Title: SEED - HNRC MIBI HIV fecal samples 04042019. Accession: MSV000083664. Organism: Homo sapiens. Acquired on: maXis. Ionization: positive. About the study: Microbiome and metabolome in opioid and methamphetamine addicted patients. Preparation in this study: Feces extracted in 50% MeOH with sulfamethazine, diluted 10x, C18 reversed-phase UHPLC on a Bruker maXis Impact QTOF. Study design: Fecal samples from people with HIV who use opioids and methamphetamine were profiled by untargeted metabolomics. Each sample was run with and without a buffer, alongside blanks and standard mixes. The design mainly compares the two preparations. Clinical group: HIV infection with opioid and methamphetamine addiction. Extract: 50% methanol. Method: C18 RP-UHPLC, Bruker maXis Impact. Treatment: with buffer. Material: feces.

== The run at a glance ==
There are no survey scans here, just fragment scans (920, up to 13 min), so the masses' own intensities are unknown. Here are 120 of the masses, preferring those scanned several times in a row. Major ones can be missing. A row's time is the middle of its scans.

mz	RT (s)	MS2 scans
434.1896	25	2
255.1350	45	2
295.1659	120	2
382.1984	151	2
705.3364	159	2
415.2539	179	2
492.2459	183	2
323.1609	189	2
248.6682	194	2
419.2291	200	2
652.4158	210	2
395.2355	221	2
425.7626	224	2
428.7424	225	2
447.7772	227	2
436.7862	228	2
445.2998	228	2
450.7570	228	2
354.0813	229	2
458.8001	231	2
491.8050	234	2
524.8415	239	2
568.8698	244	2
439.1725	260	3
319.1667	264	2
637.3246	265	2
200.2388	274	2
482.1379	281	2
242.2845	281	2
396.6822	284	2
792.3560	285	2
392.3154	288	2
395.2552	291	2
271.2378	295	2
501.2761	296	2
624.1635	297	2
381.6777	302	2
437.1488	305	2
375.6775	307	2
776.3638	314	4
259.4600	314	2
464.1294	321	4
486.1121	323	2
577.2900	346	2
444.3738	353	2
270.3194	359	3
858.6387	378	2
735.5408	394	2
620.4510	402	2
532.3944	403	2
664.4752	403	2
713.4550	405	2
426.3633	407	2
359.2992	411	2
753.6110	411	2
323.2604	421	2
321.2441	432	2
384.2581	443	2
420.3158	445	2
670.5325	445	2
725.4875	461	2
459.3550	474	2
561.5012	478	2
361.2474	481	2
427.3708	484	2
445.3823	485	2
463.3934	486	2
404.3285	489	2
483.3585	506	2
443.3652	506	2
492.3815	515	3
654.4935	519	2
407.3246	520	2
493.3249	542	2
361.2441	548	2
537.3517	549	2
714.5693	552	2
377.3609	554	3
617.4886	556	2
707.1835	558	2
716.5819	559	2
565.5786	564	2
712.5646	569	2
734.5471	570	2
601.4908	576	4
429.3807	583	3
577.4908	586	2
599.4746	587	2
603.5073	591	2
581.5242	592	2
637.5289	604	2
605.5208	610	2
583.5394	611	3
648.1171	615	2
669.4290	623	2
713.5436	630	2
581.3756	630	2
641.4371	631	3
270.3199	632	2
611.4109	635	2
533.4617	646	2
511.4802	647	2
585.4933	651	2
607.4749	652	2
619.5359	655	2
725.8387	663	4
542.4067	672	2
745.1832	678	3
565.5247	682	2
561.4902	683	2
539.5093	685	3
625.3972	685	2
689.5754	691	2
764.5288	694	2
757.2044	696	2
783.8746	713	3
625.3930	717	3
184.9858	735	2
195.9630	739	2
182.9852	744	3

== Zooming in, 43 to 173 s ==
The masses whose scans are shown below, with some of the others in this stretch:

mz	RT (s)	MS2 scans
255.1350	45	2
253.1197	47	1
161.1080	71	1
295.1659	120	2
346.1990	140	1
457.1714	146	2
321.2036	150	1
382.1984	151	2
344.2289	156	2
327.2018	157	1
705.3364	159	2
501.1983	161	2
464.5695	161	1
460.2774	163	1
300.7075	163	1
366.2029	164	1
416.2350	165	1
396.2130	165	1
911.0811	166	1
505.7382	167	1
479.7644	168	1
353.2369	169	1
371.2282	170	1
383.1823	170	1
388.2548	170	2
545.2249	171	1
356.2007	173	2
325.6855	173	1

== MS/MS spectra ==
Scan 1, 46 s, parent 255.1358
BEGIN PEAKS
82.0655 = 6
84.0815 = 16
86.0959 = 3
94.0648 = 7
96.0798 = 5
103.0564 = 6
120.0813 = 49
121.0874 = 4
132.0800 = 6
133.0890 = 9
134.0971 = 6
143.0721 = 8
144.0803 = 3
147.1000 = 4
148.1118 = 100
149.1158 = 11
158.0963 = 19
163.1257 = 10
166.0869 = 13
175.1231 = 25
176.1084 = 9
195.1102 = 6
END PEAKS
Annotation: Ion C12H19N2O4+, likely [M+H]+ of C12H18N2O4; structure open.
Peak formulas, by exact mass:
176.1084 C11H14NO+ (CH5NO3 lost)
175.1231 C11H15N2+ (CH4O4 lost)
166.0869 C9H12NO2+ (C3H7NO2 lost)
158.0963 C11H12N+
148.1118 C10H14N+
134.0971 C9H12N+
132.0800 C9H10N+
120.0813 C8H10N+
96.0798 C6H10N+
94.0648 C6H8N+
84.0815 C5H10N+
82.0655 C5H8N+

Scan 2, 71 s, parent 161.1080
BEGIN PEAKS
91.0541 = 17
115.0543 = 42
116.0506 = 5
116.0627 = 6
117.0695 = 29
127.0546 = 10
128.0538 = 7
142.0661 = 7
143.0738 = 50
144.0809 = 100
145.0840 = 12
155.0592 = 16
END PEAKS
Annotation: Likely Tryptamine, NCCc1c[nH]c2ccccc12 (C10H12N2, [M+H]+).
Structure candidates for C10H12N2 [M+H]+, most likely first:
Tryptamine, NCCc1c[nH]c2ccccc12 83%
none of these 17%
Peak formulas, by exact mass:
144.0809 C10H10N+ (NH3 lost)
117.0695 C9H9+ (CH4N2 lost)
116.0506 C8H6N+ (C2H7N lost)
115.0543 C9H7+ (CH6N2 lost)
91.0541 C7H7+ (C3H6N2 lost)

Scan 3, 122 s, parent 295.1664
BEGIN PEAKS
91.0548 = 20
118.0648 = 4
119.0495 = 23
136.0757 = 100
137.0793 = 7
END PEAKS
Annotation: H-Tyr-Leu-OH, CC(C)CC(NC(=O)C(N)Cc1ccc(O)cc1)C(=O)O or a close isomer (C15H22N2O4, [M+H]+).
Structure candidates for C15H22N2O4 [M+H]+, most likely first:
H-Tyr-Leu-OH, CC(C)CC(NC(=O)C(N)Cc1ccc(O)cc1)C(=O)O 41%
H-Tyr-Ile-OH, CCC(C)C(NC(=O)C(N)Cc1ccc(O)cc1)C(=O)O 9%
none of these 50%
Peak formulas, by exact mass:
136.0757 C8H10NO+
119.0495 C8H7O+
118.0648 C8H8N+
91.0548 C7H7+

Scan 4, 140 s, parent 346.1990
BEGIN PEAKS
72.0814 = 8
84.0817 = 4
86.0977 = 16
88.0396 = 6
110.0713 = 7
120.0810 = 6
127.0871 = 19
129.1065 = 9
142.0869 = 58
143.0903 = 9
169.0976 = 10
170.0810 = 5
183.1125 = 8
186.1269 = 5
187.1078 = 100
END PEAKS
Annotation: Tentatively Asp-Val-Leu, CC(C)CC(NC(=O)C(NC(=O)C(N)CC(=O)O)C(C)C)C(=O)O or a related isomer (C15H27N3O6, [M+H]+).
Structure candidates for C15H27N3O6 [M+H]+, most likely first:
Asp-Val-Leu, CC(C)CC(NC(=O)C(NC(=O)C(N)CC(=O)O)C(C)C)C(=O)O 17%
Asp-Val-Ile, CCC(C)C(NC(=O)C(NC(=O)C(N)CC(=O)O)C(C)C)C(=O)O 8%
none of these 75%
Peak formulas, by exact mass:
187.1078 C8H15N2O3+
186.1269 C13H16N+
183.1125 C9H15N2O2+
170.0810 C8H12NO3+
169.0976 C8H13N2O2+
142.0869 C7H12NO2+
127.0871 C6H11N2O+
120.0810 C8H10N+
110.0713 C5H8N3+
88.0396 C3H6NO2+
86.0977 C5H12N+
84.0817 C5H10N+
72.0814 C4H10N+

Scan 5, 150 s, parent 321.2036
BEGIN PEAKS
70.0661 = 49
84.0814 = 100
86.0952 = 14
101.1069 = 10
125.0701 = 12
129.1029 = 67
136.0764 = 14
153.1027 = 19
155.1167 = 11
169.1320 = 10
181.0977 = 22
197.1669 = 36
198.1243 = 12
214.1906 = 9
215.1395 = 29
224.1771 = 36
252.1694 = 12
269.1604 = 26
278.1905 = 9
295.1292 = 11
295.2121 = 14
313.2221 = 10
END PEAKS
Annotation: Small ions: 101.1069 C5H13N2+, 84.0814 C5H10N+, 70.0661 C4H8N+. Possible markers: 84.0814 (lysine or pipecolate immonium), 70.0661 (proline immonium).

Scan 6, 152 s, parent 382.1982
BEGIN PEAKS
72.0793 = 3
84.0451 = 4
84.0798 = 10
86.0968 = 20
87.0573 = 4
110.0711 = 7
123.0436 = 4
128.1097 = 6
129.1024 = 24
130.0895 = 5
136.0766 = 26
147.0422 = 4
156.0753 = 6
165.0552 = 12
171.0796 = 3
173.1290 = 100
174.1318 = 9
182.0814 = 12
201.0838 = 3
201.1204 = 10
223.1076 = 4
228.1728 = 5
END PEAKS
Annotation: Ion C18H28N3O6+, likely [M+H]+ of C18H27N3O6; structure open.
Structure candidates for C18H27N3O6 [M+H]+, most likely first:
Ser-Leu-Tyr, CC(C)CC(NC(=O)C(N)CO)C(=O)NC(Cc1ccc(O)cc1)C(=O)O 6%
Ser-Ile-Tyr, CCC(C)C(NC(=O)C(N)CO)C(=O)NC(Cc1ccc(O)cc1)C(=O)O 4%
none of these 90%
Peak formulas, by exact mass:
182.0814 C9H12NO3+
173.1290 C8H17N2O2+
165.0552 C9H9O3+
136.0766 C8H10NO+
129.1024 C6H13N2O+
123.0436 C7H7O2+
110.0711 C5H8N3+
86.0968 C5H12N+
84.0798 C5H10N+

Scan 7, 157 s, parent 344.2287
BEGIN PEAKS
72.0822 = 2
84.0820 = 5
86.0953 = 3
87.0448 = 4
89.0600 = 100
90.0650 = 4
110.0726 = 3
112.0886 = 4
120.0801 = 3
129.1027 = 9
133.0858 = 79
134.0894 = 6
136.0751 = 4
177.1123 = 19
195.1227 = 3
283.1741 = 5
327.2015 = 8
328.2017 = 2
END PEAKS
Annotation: C14H30O8, seen as [M+NH4]+; assigned to heptaethylene glycol, OCCOCCOCCOCCOCCOCCOCCO. Likely class: Organooxygen compounds.
Structure candidates for C14H30O8 [M+NH4]+, most likely first:
heptaethylene glycol, OCCOCCOCCOCCOCCOCCOCCO 94%
none of these 6%
Peak formulas, by exact mass:
327.2015 C14H31O8+ (NH3 lost)
283.1741 C12H27O7+ from *OCCOCCOCCOCCOCCOCCO
177.1123 C8H17O4+ from *CCOCCOCCOCCO
133.0858 C6H13O3+ from *CCOCCOCCO
89.0600 C4H9O2+ from *CCOCCO
87.0448 C4H7O2+

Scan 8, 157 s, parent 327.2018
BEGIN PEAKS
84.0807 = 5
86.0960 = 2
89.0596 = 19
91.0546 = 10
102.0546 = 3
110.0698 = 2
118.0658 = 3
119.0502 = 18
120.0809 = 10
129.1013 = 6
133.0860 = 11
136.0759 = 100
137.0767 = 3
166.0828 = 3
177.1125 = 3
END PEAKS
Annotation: Elutes with scan 7, and the two masses fit one molecule, C14H30O8, as [M+NH4]+ there and [M+H]+ here. From this scan alone: Ranked ion formulas (unconfirmed): C15H27N4O4+, score 0.28. Small ions: 120.0809 C8H10N+, 91.0546 C7H7+, 89.0596 C4H9O2+. Possible markers: 89.0596 (polyethylene glycol unit).

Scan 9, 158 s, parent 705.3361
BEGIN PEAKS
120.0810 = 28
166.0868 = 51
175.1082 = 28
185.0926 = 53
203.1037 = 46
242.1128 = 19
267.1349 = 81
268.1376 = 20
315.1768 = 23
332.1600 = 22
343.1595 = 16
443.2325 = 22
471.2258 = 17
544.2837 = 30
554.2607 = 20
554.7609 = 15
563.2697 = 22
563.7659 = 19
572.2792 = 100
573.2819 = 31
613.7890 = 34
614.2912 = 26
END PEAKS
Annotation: Small ions: 120.0810 C8H10N+. Possible markers: 120.0810 (phenylalanine immonium).

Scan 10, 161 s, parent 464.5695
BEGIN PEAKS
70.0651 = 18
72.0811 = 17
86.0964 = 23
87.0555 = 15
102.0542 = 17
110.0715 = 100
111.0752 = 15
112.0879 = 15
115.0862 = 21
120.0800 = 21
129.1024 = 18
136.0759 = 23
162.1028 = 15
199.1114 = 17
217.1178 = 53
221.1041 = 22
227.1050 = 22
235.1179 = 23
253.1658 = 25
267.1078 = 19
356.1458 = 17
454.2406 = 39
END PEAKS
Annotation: Small ions: 115.0862 C5H11N2O+, 102.0542 C4H8NO2+, 87.0555 C3H7N2O+, 86.0964 C5H12N+, 72.0811 C4H10N+, 70.0651 C4H8N+. Possible markers: 86.0964 (leucine or isoleucine immonium), 70.0651 (proline immonium).

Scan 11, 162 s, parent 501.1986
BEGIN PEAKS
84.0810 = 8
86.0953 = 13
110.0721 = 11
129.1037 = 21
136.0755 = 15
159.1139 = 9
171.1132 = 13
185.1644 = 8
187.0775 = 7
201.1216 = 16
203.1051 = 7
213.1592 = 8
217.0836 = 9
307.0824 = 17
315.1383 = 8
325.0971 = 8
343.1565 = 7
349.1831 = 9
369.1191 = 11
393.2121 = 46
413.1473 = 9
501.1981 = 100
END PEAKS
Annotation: Small ions: 129.1037 C6H13N2O+, 84.0810 C5H10N+. Possible markers: 84.0810 (lysine or pipecolate immonium).

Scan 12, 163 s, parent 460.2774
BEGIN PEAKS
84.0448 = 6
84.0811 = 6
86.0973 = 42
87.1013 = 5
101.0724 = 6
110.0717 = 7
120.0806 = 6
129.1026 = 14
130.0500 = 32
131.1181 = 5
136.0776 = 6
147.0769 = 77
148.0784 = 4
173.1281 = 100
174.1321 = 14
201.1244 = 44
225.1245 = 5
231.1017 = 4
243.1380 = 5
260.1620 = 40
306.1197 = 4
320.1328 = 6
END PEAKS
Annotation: Ion C20H38N5O7+, likely [M+H]+ of C20H37N5O7; structure open.
Peak formulas, by exact mass:
260.1620 C11H22N3O4+
243.1380 C16H19O2+
231.1017 C14H15O3+
225.1245 C11H17N2O3+
201.1244 C9H17N2O3+
173.1281 C8H17N2O2+
147.0769 C5H11N2O3+
131.1181 C6H15N2O+
130.0500 C5H8NO3+
129.1026 C6H13N2O+
120.0806 C8H10N+
110.0717 C5H8N3+
101.0724 C4H9N2O+
86.0973 C5H12N+
84.0811 C5H10N+
84.0448 C4H6NO+

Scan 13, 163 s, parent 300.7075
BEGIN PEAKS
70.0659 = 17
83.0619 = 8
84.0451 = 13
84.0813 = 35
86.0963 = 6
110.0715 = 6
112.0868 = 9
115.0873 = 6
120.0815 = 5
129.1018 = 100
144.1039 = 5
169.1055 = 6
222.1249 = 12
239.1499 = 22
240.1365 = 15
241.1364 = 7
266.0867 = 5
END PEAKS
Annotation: Small ions: 86.0963 C5H12N+, 84.0813 C5H10N+, 84.0451 C4H6NO+, 83.0619 C4H7N2+, 70.0659 C4H8N+. Possible markers: 84.0813 (lysine or pipecolate immonium), 70.0659 (proline immonium).

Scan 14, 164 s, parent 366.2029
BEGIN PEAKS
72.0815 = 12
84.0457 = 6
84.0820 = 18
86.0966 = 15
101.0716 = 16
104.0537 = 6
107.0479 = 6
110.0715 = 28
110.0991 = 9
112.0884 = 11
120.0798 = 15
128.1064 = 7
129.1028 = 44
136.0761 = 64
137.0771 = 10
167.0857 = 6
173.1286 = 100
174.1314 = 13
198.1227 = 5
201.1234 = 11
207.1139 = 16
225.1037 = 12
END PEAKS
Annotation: Ion C18H28N3O5+, likely [M+H]+ of C18H27N3O5; structure open.
Structure candidates for C18H27N3O5 [M+H]+, most likely first:
Ala-Tyr-Leu, CC(C)CC(NC(=O)C(Cc1ccc(O)cc1)NC(=O)C(C)N)C(=O)O 5%
Ala-Tyr-Ile, CCC(C)C(NC(=O)C(Cc1ccc(O)cc1)NC(=O)C(C)N)C(=O)O 4%
Tyr-Ala-Leu, CC(C)CC(NC(=O)C(C)NC(=O)C(N)Cc1ccc(O)cc1)C(=O)O 4%
none of these 87%
Peak formulas, by exact mass:
207.1139 C11H15N2O2+
201.1234 C9H17N2O3+
198.1227 C9H16N3O2+
173.1286 C8H17N2O2+
167.0857 C13H11+
136.0761 C8H10NO+
129.1028 C6H13N2O+
128.1064 C7H14NO+
120.0798 C8H10N+
110.0715 C5H8N3+
101.0716 C4H9N2O+
86.0966 C5H12N+
84.0820 C5H10N+
84.0457 C4H6NO+
72.0815 C4H10N+

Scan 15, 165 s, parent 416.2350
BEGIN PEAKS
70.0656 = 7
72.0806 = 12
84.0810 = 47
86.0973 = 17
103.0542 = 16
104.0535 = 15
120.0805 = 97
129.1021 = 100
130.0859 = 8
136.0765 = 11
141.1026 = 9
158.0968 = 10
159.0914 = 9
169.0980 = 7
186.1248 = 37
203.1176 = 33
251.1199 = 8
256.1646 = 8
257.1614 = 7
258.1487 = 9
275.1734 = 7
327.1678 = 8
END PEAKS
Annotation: Small ions: 158.0968 C11H12N+, 103.0542 C8H7+, 86.0973 C5H12N+, 84.0810 C5H10N+, 72.0806 C4H10N+, 70.0656 C4H8N+. Possible markers: 86.0973 (leucine or isoleucine immonium), 84.0810 (lysine or pipecolate immonium).

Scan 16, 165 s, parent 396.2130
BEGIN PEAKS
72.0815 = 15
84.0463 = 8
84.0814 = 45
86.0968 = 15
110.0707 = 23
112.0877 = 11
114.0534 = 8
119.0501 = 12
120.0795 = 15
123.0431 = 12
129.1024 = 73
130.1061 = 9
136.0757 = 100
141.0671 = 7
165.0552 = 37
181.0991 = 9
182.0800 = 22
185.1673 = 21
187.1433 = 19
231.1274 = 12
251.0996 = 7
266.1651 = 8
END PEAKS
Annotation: Ion formula probably C19H30N3O6+.
Structure candidates for C19H29N3O6 [M+H]+, most likely first:
Leu-Thr-Tyr, CC(C)CC(N)C(=O)NC(C(=O)NC(Cc1ccc(O)cc1)C(=O)O)C(C)O 5%
Thr-Ile-Tyr, CCC(C)C(NC(=O)C(N)C(C)O)C(=O)NC(Cc1ccc(O)cc1)C(=O)O 4%
CC(C)C(NC(=O)C(N)C(C)(C)O)C(=O)NC(Cc1ccc(O)cc1)C(=O)O (in silico) 4%
none of these 87%
Peak formulas, by exact mass:
266.1651 C17H20N3+
187.1433 C9H19N2O2+
181.0991 C9H13N2O2+
165.0552 C9H9O3+
141.0671 C6H9N2O2+
136.0757 C8H10NO+
129.1024 C6H13N2O+
119.0501 C8H7O+
112.0877 C5H10N3+
110.0707 C5H8N3+
86.0968 C5H12N+
84.0814 C5H10N+
72.0815 C4H10N+

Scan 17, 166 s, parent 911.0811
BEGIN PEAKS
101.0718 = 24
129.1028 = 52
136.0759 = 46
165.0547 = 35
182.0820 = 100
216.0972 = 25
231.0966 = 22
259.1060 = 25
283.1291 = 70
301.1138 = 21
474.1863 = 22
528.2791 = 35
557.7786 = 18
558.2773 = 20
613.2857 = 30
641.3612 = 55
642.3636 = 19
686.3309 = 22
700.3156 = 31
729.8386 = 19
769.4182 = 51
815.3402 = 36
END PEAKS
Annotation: Small ions: 101.0718 C4H9N2O+.

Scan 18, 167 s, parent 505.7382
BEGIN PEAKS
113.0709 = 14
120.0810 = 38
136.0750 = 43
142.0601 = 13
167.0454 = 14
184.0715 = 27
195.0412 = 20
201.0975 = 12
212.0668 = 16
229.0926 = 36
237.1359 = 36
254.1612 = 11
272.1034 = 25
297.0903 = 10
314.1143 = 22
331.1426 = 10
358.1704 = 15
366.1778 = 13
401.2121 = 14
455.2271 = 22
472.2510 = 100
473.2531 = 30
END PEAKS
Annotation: Small ions: 120.0810 C8H10N+. Possible markers: 120.0810 (phenylalanine immonium).

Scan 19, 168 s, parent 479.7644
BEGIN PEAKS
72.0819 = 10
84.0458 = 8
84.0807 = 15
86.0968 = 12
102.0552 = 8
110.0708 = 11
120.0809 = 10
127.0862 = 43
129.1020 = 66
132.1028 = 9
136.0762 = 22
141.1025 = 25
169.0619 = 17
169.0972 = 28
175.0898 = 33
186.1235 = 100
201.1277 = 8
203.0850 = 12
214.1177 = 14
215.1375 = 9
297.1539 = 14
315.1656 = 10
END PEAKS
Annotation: Small ions: 120.0809 C8H10N+, 102.0552 C4H8NO2+, 86.0968 C5H12N+, 84.0807 C5H10N+, 84.0458 C4H6NO+, 72.0819 C4H10N+.

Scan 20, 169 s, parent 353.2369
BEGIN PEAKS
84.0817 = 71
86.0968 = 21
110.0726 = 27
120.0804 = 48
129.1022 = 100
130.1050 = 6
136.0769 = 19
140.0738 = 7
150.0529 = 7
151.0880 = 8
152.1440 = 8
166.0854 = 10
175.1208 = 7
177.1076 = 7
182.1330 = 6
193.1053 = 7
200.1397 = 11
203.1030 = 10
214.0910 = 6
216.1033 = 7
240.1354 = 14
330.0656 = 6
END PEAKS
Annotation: Small ions: 152.1440 C10H18N+, 136.0769 C8H10NO+, 86.0968 C5H12N+, 84.0817 C5H10N+. Possible markers: 136.0769 (tyrosine immonium), 86.0968 (leucine or isoleucine immonium), 84.0817 (lysine or pipecolate immonium).

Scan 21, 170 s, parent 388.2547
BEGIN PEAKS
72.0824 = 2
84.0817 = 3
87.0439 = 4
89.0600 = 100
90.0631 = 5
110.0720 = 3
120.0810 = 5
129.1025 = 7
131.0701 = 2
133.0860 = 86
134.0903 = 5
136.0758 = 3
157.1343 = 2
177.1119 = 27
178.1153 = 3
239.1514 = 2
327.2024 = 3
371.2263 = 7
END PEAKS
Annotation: Likely Octaethylene glycol, OCCOCCOCCOCCOCCOCCOCCOCCO (C16H34O9, [M+NH4]+).
Structure candidates for C16H34O9 [M+NH4]+, most likely first:
Octaethylene glycol, OCCOCCOCCOCCOCCOCCOCCOCCO 87%
none of these 13%
Peak formulas, by exact mass:
371.2263 C16H35O9+ (NH3 lost)
177.1119 C8H17O4+ from *CCOCCOCCOCCO
133.0860 C6H13O3+ from *CCOCCOCCO
89.0600 C4H9O2+ from *CCOCCO

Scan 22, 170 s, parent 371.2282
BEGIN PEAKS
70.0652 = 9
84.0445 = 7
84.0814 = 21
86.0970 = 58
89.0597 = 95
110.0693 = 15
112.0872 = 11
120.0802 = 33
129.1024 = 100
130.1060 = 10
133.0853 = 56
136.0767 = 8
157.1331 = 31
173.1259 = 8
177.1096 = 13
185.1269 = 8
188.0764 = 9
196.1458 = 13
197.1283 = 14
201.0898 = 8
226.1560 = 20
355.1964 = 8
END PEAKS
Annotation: Appears at about the same time as scan 21, and the two masses fit one molecule, C16H34O9, as [M+NH4]+ there and [M+H]+ here. From this scan alone: Small ions: 89.0597 C4H9O2+, 86.0970 C5H12N+, 84.0814 C5H10N+, 84.0445 C4H6NO+, 70.0652 C4H8N+. Possible markers: 89.0597 (polyethylene glycol unit), 86.0970 (leucine or isoleucine immonium), 84.0814 (lysine or pipecolate immonium).

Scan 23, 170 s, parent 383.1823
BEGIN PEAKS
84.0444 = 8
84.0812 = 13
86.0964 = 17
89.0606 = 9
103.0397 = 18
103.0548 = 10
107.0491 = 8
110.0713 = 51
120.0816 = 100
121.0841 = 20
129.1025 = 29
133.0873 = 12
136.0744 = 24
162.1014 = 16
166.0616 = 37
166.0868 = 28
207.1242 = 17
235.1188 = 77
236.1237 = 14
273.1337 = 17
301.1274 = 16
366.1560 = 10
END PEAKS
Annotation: Mass differences fit NH3 to 366.1560. Small ions: 120.0816 C8H10N+, 103.0548 C8H7+, 103.0397 C4H7O3+, 89.0606 C4H9O2+, 86.0964 C5H12N+, 84.0812 C5H10N+, 84.0444 C4H6NO+. Possible markers: 120.0816 (phenylalanine immonium), 86.0964 (leucine or isoleucine immonium).

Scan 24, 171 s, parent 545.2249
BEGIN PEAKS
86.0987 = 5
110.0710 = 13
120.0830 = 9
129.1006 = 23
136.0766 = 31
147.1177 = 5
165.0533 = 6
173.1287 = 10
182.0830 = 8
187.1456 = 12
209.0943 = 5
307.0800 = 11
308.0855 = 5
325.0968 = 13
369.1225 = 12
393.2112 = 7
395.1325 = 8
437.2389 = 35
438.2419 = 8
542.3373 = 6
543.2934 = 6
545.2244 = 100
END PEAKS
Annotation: Small ions: 147.1177 C11H15+.

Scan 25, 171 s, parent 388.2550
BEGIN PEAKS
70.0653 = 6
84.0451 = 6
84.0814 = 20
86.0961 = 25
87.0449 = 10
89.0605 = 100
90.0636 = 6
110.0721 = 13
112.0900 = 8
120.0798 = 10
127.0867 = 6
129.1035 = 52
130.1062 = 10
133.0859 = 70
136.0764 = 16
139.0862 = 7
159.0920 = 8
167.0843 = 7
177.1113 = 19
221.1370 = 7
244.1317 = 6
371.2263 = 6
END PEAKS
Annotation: Composition C16H38NO9+; not identified further.
Peak formulas, by exact mass:
371.2263 C16H35O9+ (NH3 lost)
177.1113 C8H17O4+
133.0859 C6H13O3+
89.0605 C4H9O2+
87.0449 C4H7O2+

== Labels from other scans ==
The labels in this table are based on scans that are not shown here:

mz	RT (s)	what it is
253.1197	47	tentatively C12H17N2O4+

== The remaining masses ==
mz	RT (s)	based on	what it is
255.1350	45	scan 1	probably C12H18N2O4 [M+H]+
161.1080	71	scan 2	likely Tryptamine, C10H12N2 [M+H]+
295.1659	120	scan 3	H-Tyr-Leu-OH or an isomer, C15H22N2O4 [M+H]+
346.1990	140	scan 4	tentatively Asp-Val-Leu or an isomer, C15H27N3O6 [M+H]+
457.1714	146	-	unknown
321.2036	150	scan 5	unknown
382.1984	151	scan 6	probably C18H27N3O6 [M+H]+
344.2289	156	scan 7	heptaethylene glycol, C14H30O8 [M+NH4]+, usually a lab contaminant
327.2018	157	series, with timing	probably [M+H]+ of the molecule that gives 344.2289 (heptaethylene glycol), usually a lab contaminant
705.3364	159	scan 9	unknown
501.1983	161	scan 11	unknown
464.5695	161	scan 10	unknown
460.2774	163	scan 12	probably C20H37N5O7 [M+H]+
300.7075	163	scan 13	unknown
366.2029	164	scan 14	probably C18H27N3O5 [M+H]+
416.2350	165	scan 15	unknown
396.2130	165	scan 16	tentatively C19H30N3O6+
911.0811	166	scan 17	unknown
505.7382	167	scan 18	unknown
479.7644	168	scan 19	unknown
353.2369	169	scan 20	unknown
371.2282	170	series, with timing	probably [M+H]+ of the molecule that gives 388.2548 (likely Octaethylene glycol), usually a lab contaminant
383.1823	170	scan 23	unknown
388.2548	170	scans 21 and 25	likely Octaethylene glycol, C16H34O9 [M+NH4]+, usually a lab contaminant
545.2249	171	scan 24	unknown
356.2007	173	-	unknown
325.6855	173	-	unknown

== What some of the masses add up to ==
- At 156 s, 2 masses probably come from one molecule, heptaethylene glycol (C14H30O8), usually a lab contaminant: 344.2289 [M+NH4]+ and 327.2018 [M+H]+.
- At 170 s, 2 masses probably come from one molecule, likely Octaethylene glycol (C16H34O9), usually a lab contaminant: 388.2548 [M+NH4]+ and 371.2282 [M+H]+.